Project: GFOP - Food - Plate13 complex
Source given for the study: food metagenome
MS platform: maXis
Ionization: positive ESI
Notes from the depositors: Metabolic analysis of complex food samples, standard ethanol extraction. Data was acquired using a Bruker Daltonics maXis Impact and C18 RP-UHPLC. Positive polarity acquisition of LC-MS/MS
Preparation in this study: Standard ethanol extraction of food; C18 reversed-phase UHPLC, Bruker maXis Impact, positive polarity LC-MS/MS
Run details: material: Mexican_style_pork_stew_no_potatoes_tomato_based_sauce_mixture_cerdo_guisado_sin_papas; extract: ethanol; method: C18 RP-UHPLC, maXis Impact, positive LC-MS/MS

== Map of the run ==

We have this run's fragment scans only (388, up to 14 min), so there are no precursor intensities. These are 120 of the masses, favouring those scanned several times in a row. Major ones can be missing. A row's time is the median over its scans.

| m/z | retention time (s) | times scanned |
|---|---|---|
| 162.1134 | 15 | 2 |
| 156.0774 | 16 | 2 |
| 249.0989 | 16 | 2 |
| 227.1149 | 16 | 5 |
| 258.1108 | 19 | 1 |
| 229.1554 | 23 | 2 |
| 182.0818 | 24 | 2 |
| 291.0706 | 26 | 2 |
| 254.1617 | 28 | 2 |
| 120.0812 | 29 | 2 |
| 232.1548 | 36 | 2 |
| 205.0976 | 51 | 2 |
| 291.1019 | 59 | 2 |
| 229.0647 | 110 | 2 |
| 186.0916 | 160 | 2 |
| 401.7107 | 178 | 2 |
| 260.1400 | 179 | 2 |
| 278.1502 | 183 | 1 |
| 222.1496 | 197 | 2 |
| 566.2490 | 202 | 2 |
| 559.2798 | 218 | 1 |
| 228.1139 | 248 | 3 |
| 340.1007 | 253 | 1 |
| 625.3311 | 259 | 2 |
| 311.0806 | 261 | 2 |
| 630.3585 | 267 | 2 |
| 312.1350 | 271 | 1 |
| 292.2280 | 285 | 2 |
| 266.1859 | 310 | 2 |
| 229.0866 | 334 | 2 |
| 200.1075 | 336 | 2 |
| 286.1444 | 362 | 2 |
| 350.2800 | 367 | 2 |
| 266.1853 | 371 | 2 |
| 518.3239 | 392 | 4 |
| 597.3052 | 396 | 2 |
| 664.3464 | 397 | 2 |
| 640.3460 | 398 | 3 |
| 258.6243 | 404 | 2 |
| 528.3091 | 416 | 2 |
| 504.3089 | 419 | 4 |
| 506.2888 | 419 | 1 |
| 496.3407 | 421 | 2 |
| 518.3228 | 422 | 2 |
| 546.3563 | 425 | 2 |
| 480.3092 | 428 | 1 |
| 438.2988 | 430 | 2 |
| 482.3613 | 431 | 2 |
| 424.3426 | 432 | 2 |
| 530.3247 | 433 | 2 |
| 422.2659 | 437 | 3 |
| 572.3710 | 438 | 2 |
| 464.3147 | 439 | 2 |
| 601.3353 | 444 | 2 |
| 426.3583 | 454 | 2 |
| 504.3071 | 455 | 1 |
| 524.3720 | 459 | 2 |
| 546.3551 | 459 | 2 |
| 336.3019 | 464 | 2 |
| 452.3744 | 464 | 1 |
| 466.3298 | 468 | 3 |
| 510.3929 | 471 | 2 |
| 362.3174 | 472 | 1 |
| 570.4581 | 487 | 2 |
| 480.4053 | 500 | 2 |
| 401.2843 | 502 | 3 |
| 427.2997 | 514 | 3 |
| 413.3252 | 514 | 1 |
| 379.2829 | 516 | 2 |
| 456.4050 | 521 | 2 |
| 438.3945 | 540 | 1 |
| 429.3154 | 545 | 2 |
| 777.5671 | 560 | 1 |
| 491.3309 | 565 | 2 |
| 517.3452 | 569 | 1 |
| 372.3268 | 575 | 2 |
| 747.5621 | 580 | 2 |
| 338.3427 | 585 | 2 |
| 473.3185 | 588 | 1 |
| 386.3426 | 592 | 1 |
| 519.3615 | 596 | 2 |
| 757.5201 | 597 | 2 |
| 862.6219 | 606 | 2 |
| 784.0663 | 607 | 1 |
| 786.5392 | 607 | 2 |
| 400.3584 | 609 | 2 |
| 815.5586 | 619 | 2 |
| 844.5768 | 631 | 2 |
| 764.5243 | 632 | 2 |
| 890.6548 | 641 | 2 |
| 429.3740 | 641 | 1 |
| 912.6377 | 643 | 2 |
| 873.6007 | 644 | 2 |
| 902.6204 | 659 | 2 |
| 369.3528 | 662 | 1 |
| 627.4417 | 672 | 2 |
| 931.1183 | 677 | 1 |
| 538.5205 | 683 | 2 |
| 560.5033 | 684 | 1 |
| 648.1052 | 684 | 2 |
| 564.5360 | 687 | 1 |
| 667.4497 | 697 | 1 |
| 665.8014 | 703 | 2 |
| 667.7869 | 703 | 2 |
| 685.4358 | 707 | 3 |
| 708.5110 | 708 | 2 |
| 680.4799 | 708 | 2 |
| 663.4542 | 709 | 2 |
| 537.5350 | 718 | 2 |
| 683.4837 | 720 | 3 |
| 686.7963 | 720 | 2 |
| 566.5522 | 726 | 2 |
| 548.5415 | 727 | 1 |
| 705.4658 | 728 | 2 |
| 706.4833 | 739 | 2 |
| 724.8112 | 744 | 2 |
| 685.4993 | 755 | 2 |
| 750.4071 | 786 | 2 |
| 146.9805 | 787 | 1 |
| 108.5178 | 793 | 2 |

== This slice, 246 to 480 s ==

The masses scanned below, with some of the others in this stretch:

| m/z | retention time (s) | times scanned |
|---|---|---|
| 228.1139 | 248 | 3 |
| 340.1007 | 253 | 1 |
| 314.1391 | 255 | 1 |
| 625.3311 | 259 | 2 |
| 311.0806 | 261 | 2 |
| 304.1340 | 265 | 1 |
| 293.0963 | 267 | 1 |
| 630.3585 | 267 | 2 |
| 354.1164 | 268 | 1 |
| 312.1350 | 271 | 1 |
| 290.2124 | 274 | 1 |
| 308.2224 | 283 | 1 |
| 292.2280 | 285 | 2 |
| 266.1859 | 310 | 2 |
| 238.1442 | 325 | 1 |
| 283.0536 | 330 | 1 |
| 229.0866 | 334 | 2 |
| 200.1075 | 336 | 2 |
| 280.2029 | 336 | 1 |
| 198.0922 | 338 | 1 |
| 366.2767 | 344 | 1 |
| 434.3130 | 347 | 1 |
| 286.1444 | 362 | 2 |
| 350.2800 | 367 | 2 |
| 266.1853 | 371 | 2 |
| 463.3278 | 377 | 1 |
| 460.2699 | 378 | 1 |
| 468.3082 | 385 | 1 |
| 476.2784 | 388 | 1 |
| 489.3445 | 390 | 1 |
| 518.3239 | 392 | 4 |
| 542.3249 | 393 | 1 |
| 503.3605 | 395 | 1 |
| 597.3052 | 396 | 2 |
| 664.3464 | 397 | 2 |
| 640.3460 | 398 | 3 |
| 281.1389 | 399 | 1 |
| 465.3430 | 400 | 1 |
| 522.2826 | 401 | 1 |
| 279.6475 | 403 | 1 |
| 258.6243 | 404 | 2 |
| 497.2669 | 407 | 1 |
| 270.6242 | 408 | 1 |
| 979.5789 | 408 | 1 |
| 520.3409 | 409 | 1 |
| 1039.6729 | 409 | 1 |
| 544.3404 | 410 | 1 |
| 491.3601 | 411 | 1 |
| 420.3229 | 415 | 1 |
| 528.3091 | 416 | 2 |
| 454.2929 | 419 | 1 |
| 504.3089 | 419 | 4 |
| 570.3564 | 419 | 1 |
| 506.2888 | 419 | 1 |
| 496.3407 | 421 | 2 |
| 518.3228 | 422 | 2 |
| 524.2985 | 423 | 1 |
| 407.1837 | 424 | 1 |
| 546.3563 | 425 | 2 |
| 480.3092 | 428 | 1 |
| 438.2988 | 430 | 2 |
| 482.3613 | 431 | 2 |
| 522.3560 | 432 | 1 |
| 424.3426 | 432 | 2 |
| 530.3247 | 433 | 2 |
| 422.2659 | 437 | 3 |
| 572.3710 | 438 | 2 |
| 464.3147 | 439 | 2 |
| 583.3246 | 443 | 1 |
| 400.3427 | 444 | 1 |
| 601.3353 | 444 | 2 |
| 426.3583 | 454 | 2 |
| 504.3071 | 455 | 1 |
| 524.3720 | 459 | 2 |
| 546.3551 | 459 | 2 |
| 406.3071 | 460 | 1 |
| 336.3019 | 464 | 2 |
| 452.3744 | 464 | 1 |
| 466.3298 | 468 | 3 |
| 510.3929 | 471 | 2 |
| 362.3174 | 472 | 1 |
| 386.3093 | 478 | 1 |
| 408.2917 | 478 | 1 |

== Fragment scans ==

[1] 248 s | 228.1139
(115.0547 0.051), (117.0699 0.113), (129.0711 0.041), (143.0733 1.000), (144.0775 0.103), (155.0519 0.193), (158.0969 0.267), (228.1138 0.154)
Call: C13H14N3O+; most likely C13H13N3O as [M+H]+. No structure assigned. Estimated probability 0.99. Likely class: Carboxylic acids and derivatives.
Peak formulas, by exact mass:
  228.1138 precursor
  158.0969 C11H12N+ loss of C2H2N2O
  143.0733 C10H9N+•
  129.0711 C10H9+ loss of C3H5N3O
  117.0699 C9H9+
  115.0547 C9H7+
Ranked candidates for C13H13N3O [M+H]+:
  CN1C(=CC=Cc2ccccc2)C(=O)N=C1N (in silico) (11%)
  none of these (89%)

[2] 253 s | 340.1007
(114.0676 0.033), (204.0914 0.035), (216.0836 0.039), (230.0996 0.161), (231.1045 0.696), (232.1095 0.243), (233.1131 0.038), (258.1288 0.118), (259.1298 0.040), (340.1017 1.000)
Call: Tentative formulas, best first: C19H18NO3S+, score 0.59. Top candidate: [M+H]+ of C19H17NO3S. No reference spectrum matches.

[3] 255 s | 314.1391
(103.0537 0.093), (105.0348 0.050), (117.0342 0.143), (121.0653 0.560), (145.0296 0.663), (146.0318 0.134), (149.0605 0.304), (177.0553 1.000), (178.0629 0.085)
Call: [M+H]+, C18H19NO4, COc1cc(C=CC(=O)NCCc2ccc(O)cc2)ccc1O, feruloyltyramine [level 2]. (Phenols).
Peak formulas, by exact mass:
  177.0553 C10H9O3+ feruloyl acylium
  149.0605 C9H9O2+
  145.0296 C9H5O2+
  121.0653 C8H9O+
  117.0342 C8H5O+
  103.0537 C8H7+

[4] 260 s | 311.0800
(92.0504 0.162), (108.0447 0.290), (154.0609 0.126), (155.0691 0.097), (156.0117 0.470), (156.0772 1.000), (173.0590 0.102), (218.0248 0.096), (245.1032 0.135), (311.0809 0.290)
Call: Likely Sulfadimethoxine, COc1cc(NS(=O)(=O)c2ccc(N)cc2)nc(OC)n1 (C12H14N4O4S, [M+H]+). Estimated probability 0.79. Likely class: Benzene and substituted derivatives.
Peak formulas, by exact mass:
  311.0809 precursor
  245.1032 C12H13N4O2+ loss of H2O2S
  218.0248 C6H8N3O4S+ loss of C6H7N
  173.0590 C9H7N3O+•
  156.0772 C6H10N3O2+
  156.0117 C6H6NO2S+
  154.0609 C6H8N3O2+
  108.0447 C6H6NO+
  92.0504 C6H6N+
Ranked candidates for C12H14N4O4S [M+H]+:
  Sulfadimethoxine, COc1cc(NS(=O)(=O)c2ccc(N)cc2)nc(OC)n1 (79%)
  sulphamoprine, COc1cc(OC)nc(NS(=O)(=O)c2ccc(N)cc2)n1 (9%)
  Sulfadoxine, COc1ncnc(NS(=O)(=O)c2ccc(N)cc2)c1OC (5%)
  none of these (7%)

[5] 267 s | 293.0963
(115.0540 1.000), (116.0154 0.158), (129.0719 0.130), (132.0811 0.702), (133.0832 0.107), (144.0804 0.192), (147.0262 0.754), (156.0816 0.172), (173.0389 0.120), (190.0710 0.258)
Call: Tentative formulas, best first: C14H17N2O3S+, score 0.58. Top candidate: [M+H]+ of C14H16N2O3S. Under C14H17N2O3S+: fragment formulas: 173.0389 C6H9N2O2S+, 156.0816 C11H10N+, 147.0262 C9H7S+, 144.0804 C10H10N+, 132.0811 C9H10N+, 115.0540 C9H7+. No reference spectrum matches.

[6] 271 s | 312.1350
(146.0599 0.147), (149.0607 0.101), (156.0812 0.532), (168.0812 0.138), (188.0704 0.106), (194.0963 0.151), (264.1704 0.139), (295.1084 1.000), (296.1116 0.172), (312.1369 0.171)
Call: Composition C17H18N3O3+; not identified further. Estimated probability 0.99.
Peak formulas, by exact mass:
  312.1369 precursor
  295.1084 C17H15N2O3+ loss of NH3
  194.0963 C14H12N+
  188.0704 C11H10NO2+
  168.0812 C12H10N+
  156.0812 C11H10N+
  149.0607 C9H9O2+
  146.0599 C9H8NO+

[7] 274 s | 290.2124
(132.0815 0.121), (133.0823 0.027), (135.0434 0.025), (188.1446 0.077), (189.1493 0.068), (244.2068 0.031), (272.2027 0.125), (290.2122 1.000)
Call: C18H28NO2+; most likely C18H27NO2 as [M+H]+. No structure assigned. Estimated probability 0.74.
Peak formulas, by exact mass:
  290.2122 precursor
  272.2027 C18H26NO+ loss of H2O
  244.2068 C17H26N+ loss of CH2O2
  188.1446 C13H18N+
  132.0815 C9H10N+

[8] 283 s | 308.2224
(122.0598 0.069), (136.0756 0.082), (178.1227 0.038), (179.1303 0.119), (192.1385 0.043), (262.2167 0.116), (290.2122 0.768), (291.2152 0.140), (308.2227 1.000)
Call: C18H30NO3+; most likely C18H29NO3 as [M+H]+. No structure assigned. Estimated probability 1.00.
Peak formulas, by exact mass:
  308.2227 precursor
  290.2122 C18H28NO2+ loss of H2O
  262.2167 C17H28NO+ loss of CH2O2
  192.1385 C12H18NO+
  179.1303 C11H17NO+•
  178.1227 C11H16NO+
  136.0756 C8H10NO+
  122.0598 C7H8NO+

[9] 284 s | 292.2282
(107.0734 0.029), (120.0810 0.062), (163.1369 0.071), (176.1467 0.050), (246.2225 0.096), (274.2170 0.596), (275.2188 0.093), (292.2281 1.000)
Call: C18H30NO2+; most likely C18H29NO2 as [M+H]+. No structure assigned. Estimated probability 0.99.
Peak formulas, by exact mass:
  292.2281 precursor
  274.2170 C18H28NO+ loss of H2O
  246.2225 C17H28N+ loss of CH2O2
  163.1369 C11H17N+•
  120.0810 C8H10N+

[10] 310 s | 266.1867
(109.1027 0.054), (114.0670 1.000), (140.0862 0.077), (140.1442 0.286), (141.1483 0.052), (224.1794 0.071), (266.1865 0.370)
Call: Tentative formulas, best first: C14H24N3O2+, score 0.60. Top candidate: [M+H]+ of C14H23N3O2. Under C14H24N3O2+: fragments: 140.1442 C9H18N+, 114.0670 C4H8N3O+. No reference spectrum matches.

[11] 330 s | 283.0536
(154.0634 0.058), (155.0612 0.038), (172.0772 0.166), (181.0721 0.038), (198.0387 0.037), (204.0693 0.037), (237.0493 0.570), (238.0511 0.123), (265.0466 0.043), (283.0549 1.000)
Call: Tentative composition C15H11N2O2S+. Estimated probability 0.50.
Peak formulas, by exact mass:
  283.0549 precursor
  237.0493 C14H9N2S+ loss of CH2O2
  198.0387 C12H8NS+ loss of C3H3NO2
  155.0612 C10H7N2+

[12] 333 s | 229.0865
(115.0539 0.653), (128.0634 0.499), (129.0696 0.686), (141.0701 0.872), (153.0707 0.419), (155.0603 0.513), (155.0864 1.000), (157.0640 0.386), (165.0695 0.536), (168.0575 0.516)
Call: Composition C14H13O3+; not identified further. Estimated probability 1.00.
Peak formulas, by exact mass:
  168.0575 C12H8O+•
  165.0695 C13H9+ loss of CH2O2 + H2O
  155.0864 C12H11+ loss of C2H2O3
  153.0707 C12H9+ loss of C2H4O3
  141.0701 C11H9+ loss of C3H4O3
  129.0696 C10H9+
  128.0634 C10H8+•
  115.0539 C9H7+

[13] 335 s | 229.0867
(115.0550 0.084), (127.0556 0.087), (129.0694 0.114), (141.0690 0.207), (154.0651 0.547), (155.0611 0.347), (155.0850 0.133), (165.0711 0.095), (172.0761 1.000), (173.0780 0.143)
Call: Composition C14H13O3+; not identified further. A better scan would help confirm this. Some main peaks are unassigned, so the spectrum may be mixed.

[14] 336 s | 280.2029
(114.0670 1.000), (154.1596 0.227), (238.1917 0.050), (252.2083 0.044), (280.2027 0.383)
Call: Tentative formulas, best first: C15H26N3O2+, score 0.75. Top candidate: [M+H]+ of C15H25N3O2. Under C15H26N3O2+: assigned ions: 252.2083 C14H26N3O+, 238.1917 C13H24N3O+, 154.1596 C10H20N+, 114.0670 C4H8N3O+. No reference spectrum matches.

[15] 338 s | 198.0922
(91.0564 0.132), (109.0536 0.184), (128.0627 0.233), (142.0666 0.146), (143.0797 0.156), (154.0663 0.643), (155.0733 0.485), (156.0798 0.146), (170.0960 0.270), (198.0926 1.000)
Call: No confident formula. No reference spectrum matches.

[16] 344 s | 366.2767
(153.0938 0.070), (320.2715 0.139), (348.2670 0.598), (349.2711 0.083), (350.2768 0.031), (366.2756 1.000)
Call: Mass differences fit H2O to 348.2670, CH2O2 to 320.2715. Tentative formulas, best first: C20H36N3O3+, score 0.85. Top candidate: [M+H]+ of C20H35N3O3. Under C20H36N3O3+: assigned product ions: 348.2670 C20H34N3O2+, 320.2715 C19H34N3O+. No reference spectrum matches.

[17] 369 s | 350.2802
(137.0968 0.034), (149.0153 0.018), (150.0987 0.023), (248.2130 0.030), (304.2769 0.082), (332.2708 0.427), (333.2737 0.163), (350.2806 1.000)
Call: C20H36N3O2+; most likely C20H35N3O2 as [M+H]+. No structure assigned. Estimated probability 0.90.
Peak formulas, by exact mass:
  350.2806 precursor
  332.2708 C20H34N3O+ loss of H2O
  304.2769 C19H34N3+ loss of CH2O2
  248.2130 C15H26N3+
  137.0968 C9H13O+

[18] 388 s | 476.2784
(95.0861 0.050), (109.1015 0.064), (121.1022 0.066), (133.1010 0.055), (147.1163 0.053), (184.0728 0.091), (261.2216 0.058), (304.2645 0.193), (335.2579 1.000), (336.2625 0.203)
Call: Composition C23H43NO7P+; not identified further. Estimated probability 1.00. Likely class: Glycerophospholipids.
Peak formulas, by exact mass:
  335.2579 C21H35O3+
  304.2645 C20H34NO+
  261.2216 C18H29O+
  133.1010 C10H13+
  121.1022 C9H13+
  109.1015 C8H13+
  95.0861 C7H11+

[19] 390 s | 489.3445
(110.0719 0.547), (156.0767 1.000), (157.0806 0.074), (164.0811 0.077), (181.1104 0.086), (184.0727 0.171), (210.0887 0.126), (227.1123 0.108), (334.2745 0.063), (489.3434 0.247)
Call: C27H45N4O4+; most likely C27H44N4O4 as [M+H]+. No structure assigned. Estimated probability 0.96. Likely class: Carboxylic acids and derivatives.
Peak formulas, by exact mass:
  489.3434 precursor
  334.2745 C21H36NO2+
  210.0887 C9H12N3O3+
  156.0767 C6H10N3O2+
  110.0719 C5H8N3+

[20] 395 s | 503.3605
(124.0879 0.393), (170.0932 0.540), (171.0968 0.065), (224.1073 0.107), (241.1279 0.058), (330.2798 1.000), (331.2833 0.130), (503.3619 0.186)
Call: Tentative formulas, best first: C28H47N4O4+, score 0.08. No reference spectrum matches.

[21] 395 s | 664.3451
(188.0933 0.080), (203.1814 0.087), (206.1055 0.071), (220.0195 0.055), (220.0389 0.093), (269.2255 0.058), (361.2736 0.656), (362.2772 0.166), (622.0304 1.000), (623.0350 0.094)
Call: Composition C31H55NO12P+; not identified further. Some main peaks are unassigned, so the spectrum may be mixed.

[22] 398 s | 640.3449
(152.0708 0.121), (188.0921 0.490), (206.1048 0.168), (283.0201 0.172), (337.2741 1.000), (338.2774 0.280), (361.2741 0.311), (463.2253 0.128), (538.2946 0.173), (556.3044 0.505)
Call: C29H55NO12P+; most likely C29H54NO12P as [M+H]+. No structure assigned. Estimated probability 0.95. Likely class: Glycerophospholipids.
Peak formulas, by exact mass:
  556.3044 C28H47NO8P+
  538.2946 C28H45NO7P+
  361.2741 C23H37O3+
  337.2741 C21H37O3+
  188.0921 C8H14NO4+
  152.0708 C8H10NO2+
Ranked candidates for C29H54NO12P [M+H]+:
  CCCCCC=CCC=CCCCCCCCC(=O)OCC(O)COP(=O)(O)OCCNCC1(O)OCC(O)C(O)C1O (44%)
  CCCCCC=CCC=CCCCCCCCC(=O)OC(CO)COP(=O)(O)OCCNCC1(O)OCC(O)C(O)C1O (27%)
  Hexosyl LPE 18:2, CCCCCC=CCC=CCCCCCCCC(=O)OC(CO)COP(=O)(O)OCCNC1OC(CO)C(O)C(O)C1O (6%)
  none of these (23%)

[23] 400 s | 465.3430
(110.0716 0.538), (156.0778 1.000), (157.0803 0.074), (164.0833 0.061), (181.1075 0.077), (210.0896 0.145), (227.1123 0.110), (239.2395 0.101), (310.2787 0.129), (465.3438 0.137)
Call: [M+H]+ of C25H44N4O4; a weak lead is CCCCCCCCCCCCCCCC(=O)NCCC(=O)NC(Cc1cnc[nH]1)C(=O)O or something close to it. Estimated probability 0.68.
Peak formulas, by exact mass:
  465.3438 precursor
  210.0896 C11H14O4+•
  164.0833 C8H10N3O+
  156.0778 C6H10N3O2+
  110.0716 C5H8N3+

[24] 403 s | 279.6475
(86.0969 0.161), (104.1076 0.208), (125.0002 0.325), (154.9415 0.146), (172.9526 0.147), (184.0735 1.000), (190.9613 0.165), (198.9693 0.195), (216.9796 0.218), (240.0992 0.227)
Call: No confident formula. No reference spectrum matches.

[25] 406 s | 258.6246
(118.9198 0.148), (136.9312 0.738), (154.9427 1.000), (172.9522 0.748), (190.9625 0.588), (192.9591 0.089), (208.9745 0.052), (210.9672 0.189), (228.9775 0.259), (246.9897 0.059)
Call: Reads as inorganic or metal-containing ion. Estimated probability 0.80.

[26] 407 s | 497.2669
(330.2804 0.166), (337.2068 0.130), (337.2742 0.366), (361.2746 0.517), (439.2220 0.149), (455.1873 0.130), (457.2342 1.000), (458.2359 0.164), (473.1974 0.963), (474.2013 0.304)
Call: No confident formula. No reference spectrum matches.

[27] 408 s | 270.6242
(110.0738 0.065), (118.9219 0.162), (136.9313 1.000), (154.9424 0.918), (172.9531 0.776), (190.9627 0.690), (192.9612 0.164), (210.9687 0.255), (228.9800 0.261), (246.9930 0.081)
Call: Reads as inorganic or metal-containing ion. Estimated probability 0.80.

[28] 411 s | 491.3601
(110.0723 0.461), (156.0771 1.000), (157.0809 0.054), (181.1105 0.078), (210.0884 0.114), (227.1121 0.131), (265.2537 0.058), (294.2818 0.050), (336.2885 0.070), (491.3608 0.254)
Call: A weak lead: FA 18:1 amide of carnosine, C27H46N4O4, [M+H]+. Estimated probability 0.67.
Peak formulas, by exact mass:
  491.3608 precursor
  336.2885 C16H38N3O4+
  265.2537 C18H33O+
  210.0884 C9H12N3O3+
  156.0771 C6H10N3O2+
  110.0723 C5H8N3+

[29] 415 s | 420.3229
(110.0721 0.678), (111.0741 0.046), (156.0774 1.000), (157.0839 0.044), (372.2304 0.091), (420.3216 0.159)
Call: A weak lead: FA 18:1 amide of histidine, C24H41N3O3, [M+H]+. Estimated probability 0.59.
Peak formulas, by exact mass:
  420.3216 precursor
  156.0774 C6H10N3O2+
  110.0721 C5H8N3+

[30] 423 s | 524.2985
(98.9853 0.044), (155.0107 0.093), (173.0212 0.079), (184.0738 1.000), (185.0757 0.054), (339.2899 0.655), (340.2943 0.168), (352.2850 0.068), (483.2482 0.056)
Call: A weak lead: LPS 18:1, C24H46NO9P, [M+H]+. Estimated probability 0.63.
Peak formulas, by exact mass:
  352.2850 C21H38NO3+
  339.2899 C21H39O3+
  184.0738 C5H15NO4P+
  173.0212 C3H10O6P+
  155.0107 C3H8O5P+
  98.9853 H4O4P+

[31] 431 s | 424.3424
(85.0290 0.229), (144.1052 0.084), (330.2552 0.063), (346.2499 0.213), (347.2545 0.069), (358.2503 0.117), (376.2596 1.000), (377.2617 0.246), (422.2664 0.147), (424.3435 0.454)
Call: Composition C25H46NO4+; not identified further. A better scan would help confirm this. Some main peaks are unassigned, so the spectrum may be mixed.

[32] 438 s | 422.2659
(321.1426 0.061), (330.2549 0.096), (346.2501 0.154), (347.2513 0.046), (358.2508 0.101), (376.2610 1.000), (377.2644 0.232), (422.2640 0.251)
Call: Mass differences fit CH2O2 to 376.2610, CH2O2 + H2O to 358.2508. Tentative formulas, best first: C22H36N3O5+, score 0.79. Top candidate: [M+H]+ of C22H35N3O5. Under C22H36N3O5+: assigned product ions: 376.2610 C21H34N3O3+, 358.2508 C21H32N3O2+, 346.2501 C20H32N3O2+, 330.2549 C20H32N3O+. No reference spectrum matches.

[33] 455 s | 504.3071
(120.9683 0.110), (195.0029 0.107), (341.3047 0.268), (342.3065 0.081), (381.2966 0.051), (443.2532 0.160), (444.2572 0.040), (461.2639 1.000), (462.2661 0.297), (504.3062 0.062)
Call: Lipid LPE 18:0 (C23H48NO7P, [M+Na]+), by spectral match.
Peak formulas, by exact mass:
  504.3062 precursor
  461.2639 C21H43NaO7P+ loss of C2H5N
  443.2532 C21H41NaO6P+ loss of C2H7NO
  341.3047 C21H41O3+
  195.0029 C3H9NaO6P+
  120.9683 C2H2O4P+

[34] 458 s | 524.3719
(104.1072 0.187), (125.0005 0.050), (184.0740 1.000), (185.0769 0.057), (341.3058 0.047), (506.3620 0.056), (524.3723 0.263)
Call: LPC 18:0, C26H54NO7P, [M+H]+; lysophosphatidylcholine by its class-specific fragments.
Peak formulas, by exact mass:
  524.3723 precursor
  506.3620 C26H53NO6P+ loss of H2O
  341.3058 C21H41O3+
  184.0740 C5H15NO4P+
  125.0005 C2H6O4P+
  104.1072 C5H14NO+

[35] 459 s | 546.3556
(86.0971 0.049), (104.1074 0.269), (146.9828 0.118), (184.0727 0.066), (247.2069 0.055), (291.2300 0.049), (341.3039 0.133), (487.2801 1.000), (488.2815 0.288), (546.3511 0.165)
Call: Elutes with scan 34, and together they fit one molecule, C26H54NO7P, as [M+H]+ there and [M+Na]+ here. [M+Na]+ of C26H54NO7P. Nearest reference: LPC 18:0; the fit is partial.
Peak formulas, by exact mass:
  546.3511 precursor
  487.2801 C23H45NaO7P+ loss of C3H9N
  146.9828 C2H5NaO4P+
  104.1074 C5H14NO+
  86.0971 C5H12N+

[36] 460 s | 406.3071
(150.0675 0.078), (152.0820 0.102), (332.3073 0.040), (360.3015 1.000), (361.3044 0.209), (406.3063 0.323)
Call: C23H40N3O3+; most likely C23H39N3O3 as [M+H]+. No structure assigned. Estimated probability 0.92.
Peak formulas, by exact mass:
  406.3063 precursor
  360.3015 C22H38N3O+ loss of CH2O2
  332.3073 C21H38N3+ loss of C2H2O3
  152.0820 C7H10N3O+
  150.0675 C7H8N3O+

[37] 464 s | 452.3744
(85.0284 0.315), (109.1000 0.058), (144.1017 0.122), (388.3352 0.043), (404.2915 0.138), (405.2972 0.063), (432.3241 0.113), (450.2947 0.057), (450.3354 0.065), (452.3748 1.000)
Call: acylcarnitine; CAR 20:2; C27H49NO4; [M+H]+.
Peak formulas, by exact mass:
  452.3748 precursor
  388.3352 C26H44O2+•
  144.1017 C7H14NO2+
  85.0284 C4H5O2+

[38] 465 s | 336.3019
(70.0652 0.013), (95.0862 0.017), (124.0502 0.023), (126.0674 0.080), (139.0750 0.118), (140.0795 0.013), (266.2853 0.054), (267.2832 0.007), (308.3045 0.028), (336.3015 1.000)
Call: C20H38N3O+; most likely C20H37N3O as [M+H]+. No structure assigned. Estimated probability 0.76.
Peak formulas, by exact mass:
  336.3015 precursor
  266.2853 C18H36N+ loss of C2H2N2O
  139.0750 C6H9N3O+•
  126.0674 C5H8N3O+
  124.0502 C5H6N3O+
  95.0862 C7H11+
  70.0652 C4H8N+

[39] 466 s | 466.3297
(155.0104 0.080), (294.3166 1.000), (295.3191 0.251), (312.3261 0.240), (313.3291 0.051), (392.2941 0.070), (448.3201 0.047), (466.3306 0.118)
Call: C23H49NO6P+; most likely C23H48NO6P as [M+H]+. No structure assigned. Estimated probability 0.98. Likely class: Glycerophospholipids.
Peak formulas, by exact mass:
  466.3306 precursor
  448.3201 C23H47NO5P+ loss of H2O
  392.2941 C20H43NO4P+ loss of C3H6O2
  312.3261 C20H42NO+
  294.3166 C20H40N+
  155.0104 C3H8O5P+
Ranked candidates for C23H48NO6P [M+H]+:
  CCCCCCCCC=CCCCCCCCCNCCOP(=O)(O)OCC(O)CO (in silico) (9%)
  none of these (91%)

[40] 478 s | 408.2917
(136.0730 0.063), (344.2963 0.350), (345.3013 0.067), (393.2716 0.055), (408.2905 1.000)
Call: Tentative composition C22H43NNaO2S+. This ion alone may not settle the call.

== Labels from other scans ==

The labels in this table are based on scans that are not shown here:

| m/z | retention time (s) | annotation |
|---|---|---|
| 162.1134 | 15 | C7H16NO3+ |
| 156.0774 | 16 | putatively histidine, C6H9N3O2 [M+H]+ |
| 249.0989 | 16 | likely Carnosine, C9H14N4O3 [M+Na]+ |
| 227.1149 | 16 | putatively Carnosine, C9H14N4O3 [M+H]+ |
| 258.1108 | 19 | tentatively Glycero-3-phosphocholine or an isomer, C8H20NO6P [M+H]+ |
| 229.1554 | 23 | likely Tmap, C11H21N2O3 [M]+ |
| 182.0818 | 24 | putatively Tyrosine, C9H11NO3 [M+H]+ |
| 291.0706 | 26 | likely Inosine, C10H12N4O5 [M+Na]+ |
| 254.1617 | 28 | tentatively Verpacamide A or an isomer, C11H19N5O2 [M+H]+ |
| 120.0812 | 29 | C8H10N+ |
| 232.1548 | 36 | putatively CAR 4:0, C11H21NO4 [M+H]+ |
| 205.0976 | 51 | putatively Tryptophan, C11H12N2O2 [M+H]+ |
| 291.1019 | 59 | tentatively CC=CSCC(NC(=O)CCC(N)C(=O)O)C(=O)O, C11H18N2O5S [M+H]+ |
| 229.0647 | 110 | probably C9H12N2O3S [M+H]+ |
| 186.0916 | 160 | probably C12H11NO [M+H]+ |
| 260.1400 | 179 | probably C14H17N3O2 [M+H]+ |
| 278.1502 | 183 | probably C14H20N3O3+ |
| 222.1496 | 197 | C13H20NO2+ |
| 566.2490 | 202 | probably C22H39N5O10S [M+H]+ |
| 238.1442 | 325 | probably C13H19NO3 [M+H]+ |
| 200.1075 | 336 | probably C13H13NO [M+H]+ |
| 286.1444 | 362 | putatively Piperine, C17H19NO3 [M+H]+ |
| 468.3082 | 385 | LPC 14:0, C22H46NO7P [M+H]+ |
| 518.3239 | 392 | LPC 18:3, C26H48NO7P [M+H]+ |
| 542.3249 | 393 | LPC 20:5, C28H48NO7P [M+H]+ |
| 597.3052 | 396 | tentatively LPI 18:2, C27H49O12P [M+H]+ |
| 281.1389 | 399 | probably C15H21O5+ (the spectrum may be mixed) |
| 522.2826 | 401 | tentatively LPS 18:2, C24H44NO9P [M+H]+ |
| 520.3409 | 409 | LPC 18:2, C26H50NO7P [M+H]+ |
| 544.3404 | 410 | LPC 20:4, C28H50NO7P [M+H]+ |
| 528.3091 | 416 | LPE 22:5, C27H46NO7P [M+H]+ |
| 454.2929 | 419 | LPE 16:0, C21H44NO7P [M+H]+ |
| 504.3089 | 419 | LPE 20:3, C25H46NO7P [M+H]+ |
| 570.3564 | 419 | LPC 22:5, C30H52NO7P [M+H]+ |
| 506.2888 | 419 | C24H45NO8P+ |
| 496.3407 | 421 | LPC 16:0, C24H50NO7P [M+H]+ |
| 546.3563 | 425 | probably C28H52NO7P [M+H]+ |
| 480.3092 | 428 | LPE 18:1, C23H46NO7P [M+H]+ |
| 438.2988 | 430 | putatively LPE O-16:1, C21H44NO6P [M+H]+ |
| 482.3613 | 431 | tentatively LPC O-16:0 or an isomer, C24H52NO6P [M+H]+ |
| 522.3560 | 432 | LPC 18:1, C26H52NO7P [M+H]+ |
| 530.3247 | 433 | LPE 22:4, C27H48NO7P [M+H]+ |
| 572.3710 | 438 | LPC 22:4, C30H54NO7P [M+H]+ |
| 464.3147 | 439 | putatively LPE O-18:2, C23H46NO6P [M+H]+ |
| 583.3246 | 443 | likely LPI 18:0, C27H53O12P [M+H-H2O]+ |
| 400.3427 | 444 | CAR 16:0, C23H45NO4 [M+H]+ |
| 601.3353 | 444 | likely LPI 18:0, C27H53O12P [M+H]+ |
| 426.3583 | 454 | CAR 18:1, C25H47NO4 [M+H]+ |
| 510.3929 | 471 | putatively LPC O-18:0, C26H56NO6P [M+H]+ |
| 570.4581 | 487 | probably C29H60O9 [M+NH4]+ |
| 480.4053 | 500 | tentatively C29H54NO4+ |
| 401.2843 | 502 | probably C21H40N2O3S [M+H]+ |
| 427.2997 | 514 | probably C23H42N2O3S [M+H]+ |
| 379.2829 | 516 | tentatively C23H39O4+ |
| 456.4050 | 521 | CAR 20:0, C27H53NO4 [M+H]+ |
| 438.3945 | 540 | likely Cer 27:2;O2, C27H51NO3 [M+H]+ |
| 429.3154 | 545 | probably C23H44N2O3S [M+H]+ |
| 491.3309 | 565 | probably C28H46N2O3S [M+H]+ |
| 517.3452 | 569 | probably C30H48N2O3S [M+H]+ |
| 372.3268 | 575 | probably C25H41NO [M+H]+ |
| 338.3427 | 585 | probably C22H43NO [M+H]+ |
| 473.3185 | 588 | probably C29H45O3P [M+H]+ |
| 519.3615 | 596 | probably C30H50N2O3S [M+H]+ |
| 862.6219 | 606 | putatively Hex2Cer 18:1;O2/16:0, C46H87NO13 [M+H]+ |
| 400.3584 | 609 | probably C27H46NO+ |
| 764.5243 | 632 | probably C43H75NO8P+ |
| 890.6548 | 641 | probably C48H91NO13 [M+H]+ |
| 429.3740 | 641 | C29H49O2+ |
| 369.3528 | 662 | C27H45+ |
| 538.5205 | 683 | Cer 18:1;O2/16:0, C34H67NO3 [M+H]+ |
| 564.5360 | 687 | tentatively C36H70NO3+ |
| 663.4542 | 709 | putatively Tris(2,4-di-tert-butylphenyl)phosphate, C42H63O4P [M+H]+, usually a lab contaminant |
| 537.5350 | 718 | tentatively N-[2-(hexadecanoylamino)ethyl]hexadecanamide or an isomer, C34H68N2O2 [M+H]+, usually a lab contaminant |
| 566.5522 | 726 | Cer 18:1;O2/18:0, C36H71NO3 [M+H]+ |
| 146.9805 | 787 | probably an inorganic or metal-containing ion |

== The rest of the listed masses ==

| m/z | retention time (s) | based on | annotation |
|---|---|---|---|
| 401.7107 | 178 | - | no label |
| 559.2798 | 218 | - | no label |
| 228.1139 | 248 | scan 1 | probably C13H13N3O [M+H]+ |
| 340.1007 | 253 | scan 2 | no label |
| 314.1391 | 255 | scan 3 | putatively feruloyltyramine, C18H19NO4 [M+H]+ |
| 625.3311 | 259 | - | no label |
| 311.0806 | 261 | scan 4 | likely Sulfadimethoxine, C12H14N4O4S [M+H]+, often an added standard |
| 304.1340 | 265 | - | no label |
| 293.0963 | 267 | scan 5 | no label |
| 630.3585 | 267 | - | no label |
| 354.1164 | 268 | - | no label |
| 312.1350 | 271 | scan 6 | C17H18N3O3+ |
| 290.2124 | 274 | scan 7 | probably C18H27NO2 [M+H]+ |
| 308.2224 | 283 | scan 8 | probably C18H29NO3 [M+H]+ |
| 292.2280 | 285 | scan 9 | probably C18H29NO2 [M+H]+ |
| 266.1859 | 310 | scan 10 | no label |
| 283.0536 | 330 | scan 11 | tentatively C15H11N2O2S+ |
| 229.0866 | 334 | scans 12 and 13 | C14H13O3+ |
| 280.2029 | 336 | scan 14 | no label |
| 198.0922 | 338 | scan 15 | no label |
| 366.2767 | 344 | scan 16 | no label |
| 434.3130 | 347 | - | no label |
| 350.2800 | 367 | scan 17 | probably C20H35N3O2 [M+H]+ |
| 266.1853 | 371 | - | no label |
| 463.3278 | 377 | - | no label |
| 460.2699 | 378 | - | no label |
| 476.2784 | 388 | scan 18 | C23H43NO7P+ |
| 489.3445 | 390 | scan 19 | probably C27H44N4O4 [M+H]+ |
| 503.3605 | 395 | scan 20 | no label |
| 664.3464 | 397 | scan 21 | probably C31H55NO12P+ (the spectrum may be mixed) |
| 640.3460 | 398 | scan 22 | probably C29H54NO12P [M+H]+ |
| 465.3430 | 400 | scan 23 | tentatively CCCCCCCCCCCCCCCC(=O)NCCC(=O)NC(Cc1cnc[nH]1)C(=O)O or an isomer, C25H44N4O4 [M+H]+ |
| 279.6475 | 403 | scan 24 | no label |
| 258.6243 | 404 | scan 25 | probably an inorganic or metal-containing ion |
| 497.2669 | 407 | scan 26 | no label |
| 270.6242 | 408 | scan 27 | probably an inorganic or metal-containing ion |
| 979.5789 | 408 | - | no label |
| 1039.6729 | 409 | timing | probably [2M+H]+ of the molecule that gives 520.3409 (LPC 18:2) |
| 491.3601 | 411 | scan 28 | tentatively FA 18:1 amide of carnosine, C27H46N4O4 [M+H]+ |
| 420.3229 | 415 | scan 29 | tentatively FA 18:1 amide of histidine, C24H41N3O3 [M+H]+ |
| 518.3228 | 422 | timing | probably [M+Na]+ of the molecule that gives 496.3407 (LPC 16:0) |
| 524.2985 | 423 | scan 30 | tentatively LPS 18:1, C24H46NO9P [M+H]+ |
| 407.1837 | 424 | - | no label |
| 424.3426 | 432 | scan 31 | probably C25H46NO4+ (the spectrum may be mixed) |
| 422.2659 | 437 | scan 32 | no label |
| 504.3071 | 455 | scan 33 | putatively LPE 18:0, C23H48NO7P [M+Na]+ |
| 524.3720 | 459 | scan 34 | LPC 18:0, C26H54NO7P [M+H]+ |
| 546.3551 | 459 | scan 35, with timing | probably [M+Na]+ of the molecule that gives 524.3720 (LPC 18:0) |
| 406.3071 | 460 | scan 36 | probably C23H39N3O3 [M+H]+ |
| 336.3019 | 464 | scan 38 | probably C20H37N3O [M+H]+ |
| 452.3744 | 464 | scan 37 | CAR 20:2, C27H49NO4 [M+H]+ |
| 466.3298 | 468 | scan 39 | probably C23H48NO6P [M+H]+ |
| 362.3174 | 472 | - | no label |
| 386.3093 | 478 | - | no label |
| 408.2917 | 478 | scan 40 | tentatively C22H43NNaO2S+ |
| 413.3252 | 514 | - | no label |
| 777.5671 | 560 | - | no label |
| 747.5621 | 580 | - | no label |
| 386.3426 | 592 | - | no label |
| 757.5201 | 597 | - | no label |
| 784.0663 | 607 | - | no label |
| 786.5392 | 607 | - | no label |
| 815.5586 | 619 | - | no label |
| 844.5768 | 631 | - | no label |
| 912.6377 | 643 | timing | probably [M+Na]+ of the molecule that gives 890.6548 (C48H91NO13) |
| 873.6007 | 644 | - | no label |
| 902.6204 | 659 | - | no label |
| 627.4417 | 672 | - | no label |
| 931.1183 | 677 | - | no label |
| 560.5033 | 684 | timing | probably [M+Na]+ of the molecule that gives 538.5205 (Cer 18:1;O2/16:0) |
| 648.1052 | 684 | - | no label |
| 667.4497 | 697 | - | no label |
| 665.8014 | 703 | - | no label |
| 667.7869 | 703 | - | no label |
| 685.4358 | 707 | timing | probably [M+Na]+ of the molecule that gives 663.4542 (putatively Tris(2,4-di-tert-butylphenyl)phosphate), usually a lab contaminant |
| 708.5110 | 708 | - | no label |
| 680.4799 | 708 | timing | probably [M+NH4]+ of the molecule that gives 663.4542 (putatively Tris(2,4-di-tert-butylphenyl)phosphate), usually a lab contaminant |
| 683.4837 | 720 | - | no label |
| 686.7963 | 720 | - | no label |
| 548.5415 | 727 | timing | probably [M+H-H2O]+ of the molecule that gives 566.5522 (Cer 18:1;O2/18:0) |
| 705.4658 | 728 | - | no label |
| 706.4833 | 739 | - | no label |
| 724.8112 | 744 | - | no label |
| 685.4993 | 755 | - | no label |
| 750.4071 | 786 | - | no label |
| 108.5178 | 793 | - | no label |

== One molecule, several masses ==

- At 409 s, 2 masses probably come from one molecule, LPC 18:2 (C26H50NO7P): 520.3409 [M+H]+ and 1039.6729 [2M+H]+.
- At 421 s, 2 masses probably come from one molecule, LPC 16:0 (C24H50NO7P): 496.3407 [M+H]+ and 518.3228 [M+Na]+.
- At 459 s, 2 masses probably come from one molecule, LPC 18:0 (C26H54NO7P): 524.3720 [M+H]+ and 546.3551 [M+Na]+.
- At 641 s, 2 masses probably come from one molecule, C48H91NO13: 890.6548 [M+H]+ and 912.6377 [M+Na]+.
- At 683 s, 2 masses probably come from one molecule, Cer 18:1;O2/16:0 (C34H67NO3): 538.5205 [M+H]+ and 560.5033 [M+Na]+.
- At 709 s, 3 masses probably come from one molecule, putatively Tris(2,4-di-tert-butylphenyl)phosphate (C42H63O4P), usually a lab contaminant: 663.4542 [M+H]+, 685.4358 [M+Na]+ and 680.4799 [M+NH4]+.
- At 726 s, 2 masses probably come from one molecule, Cer 18:1;O2/18:0 (C36H71NO3): 566.5522 [M+H]+ and 548.5415 [M+H-H2O]+.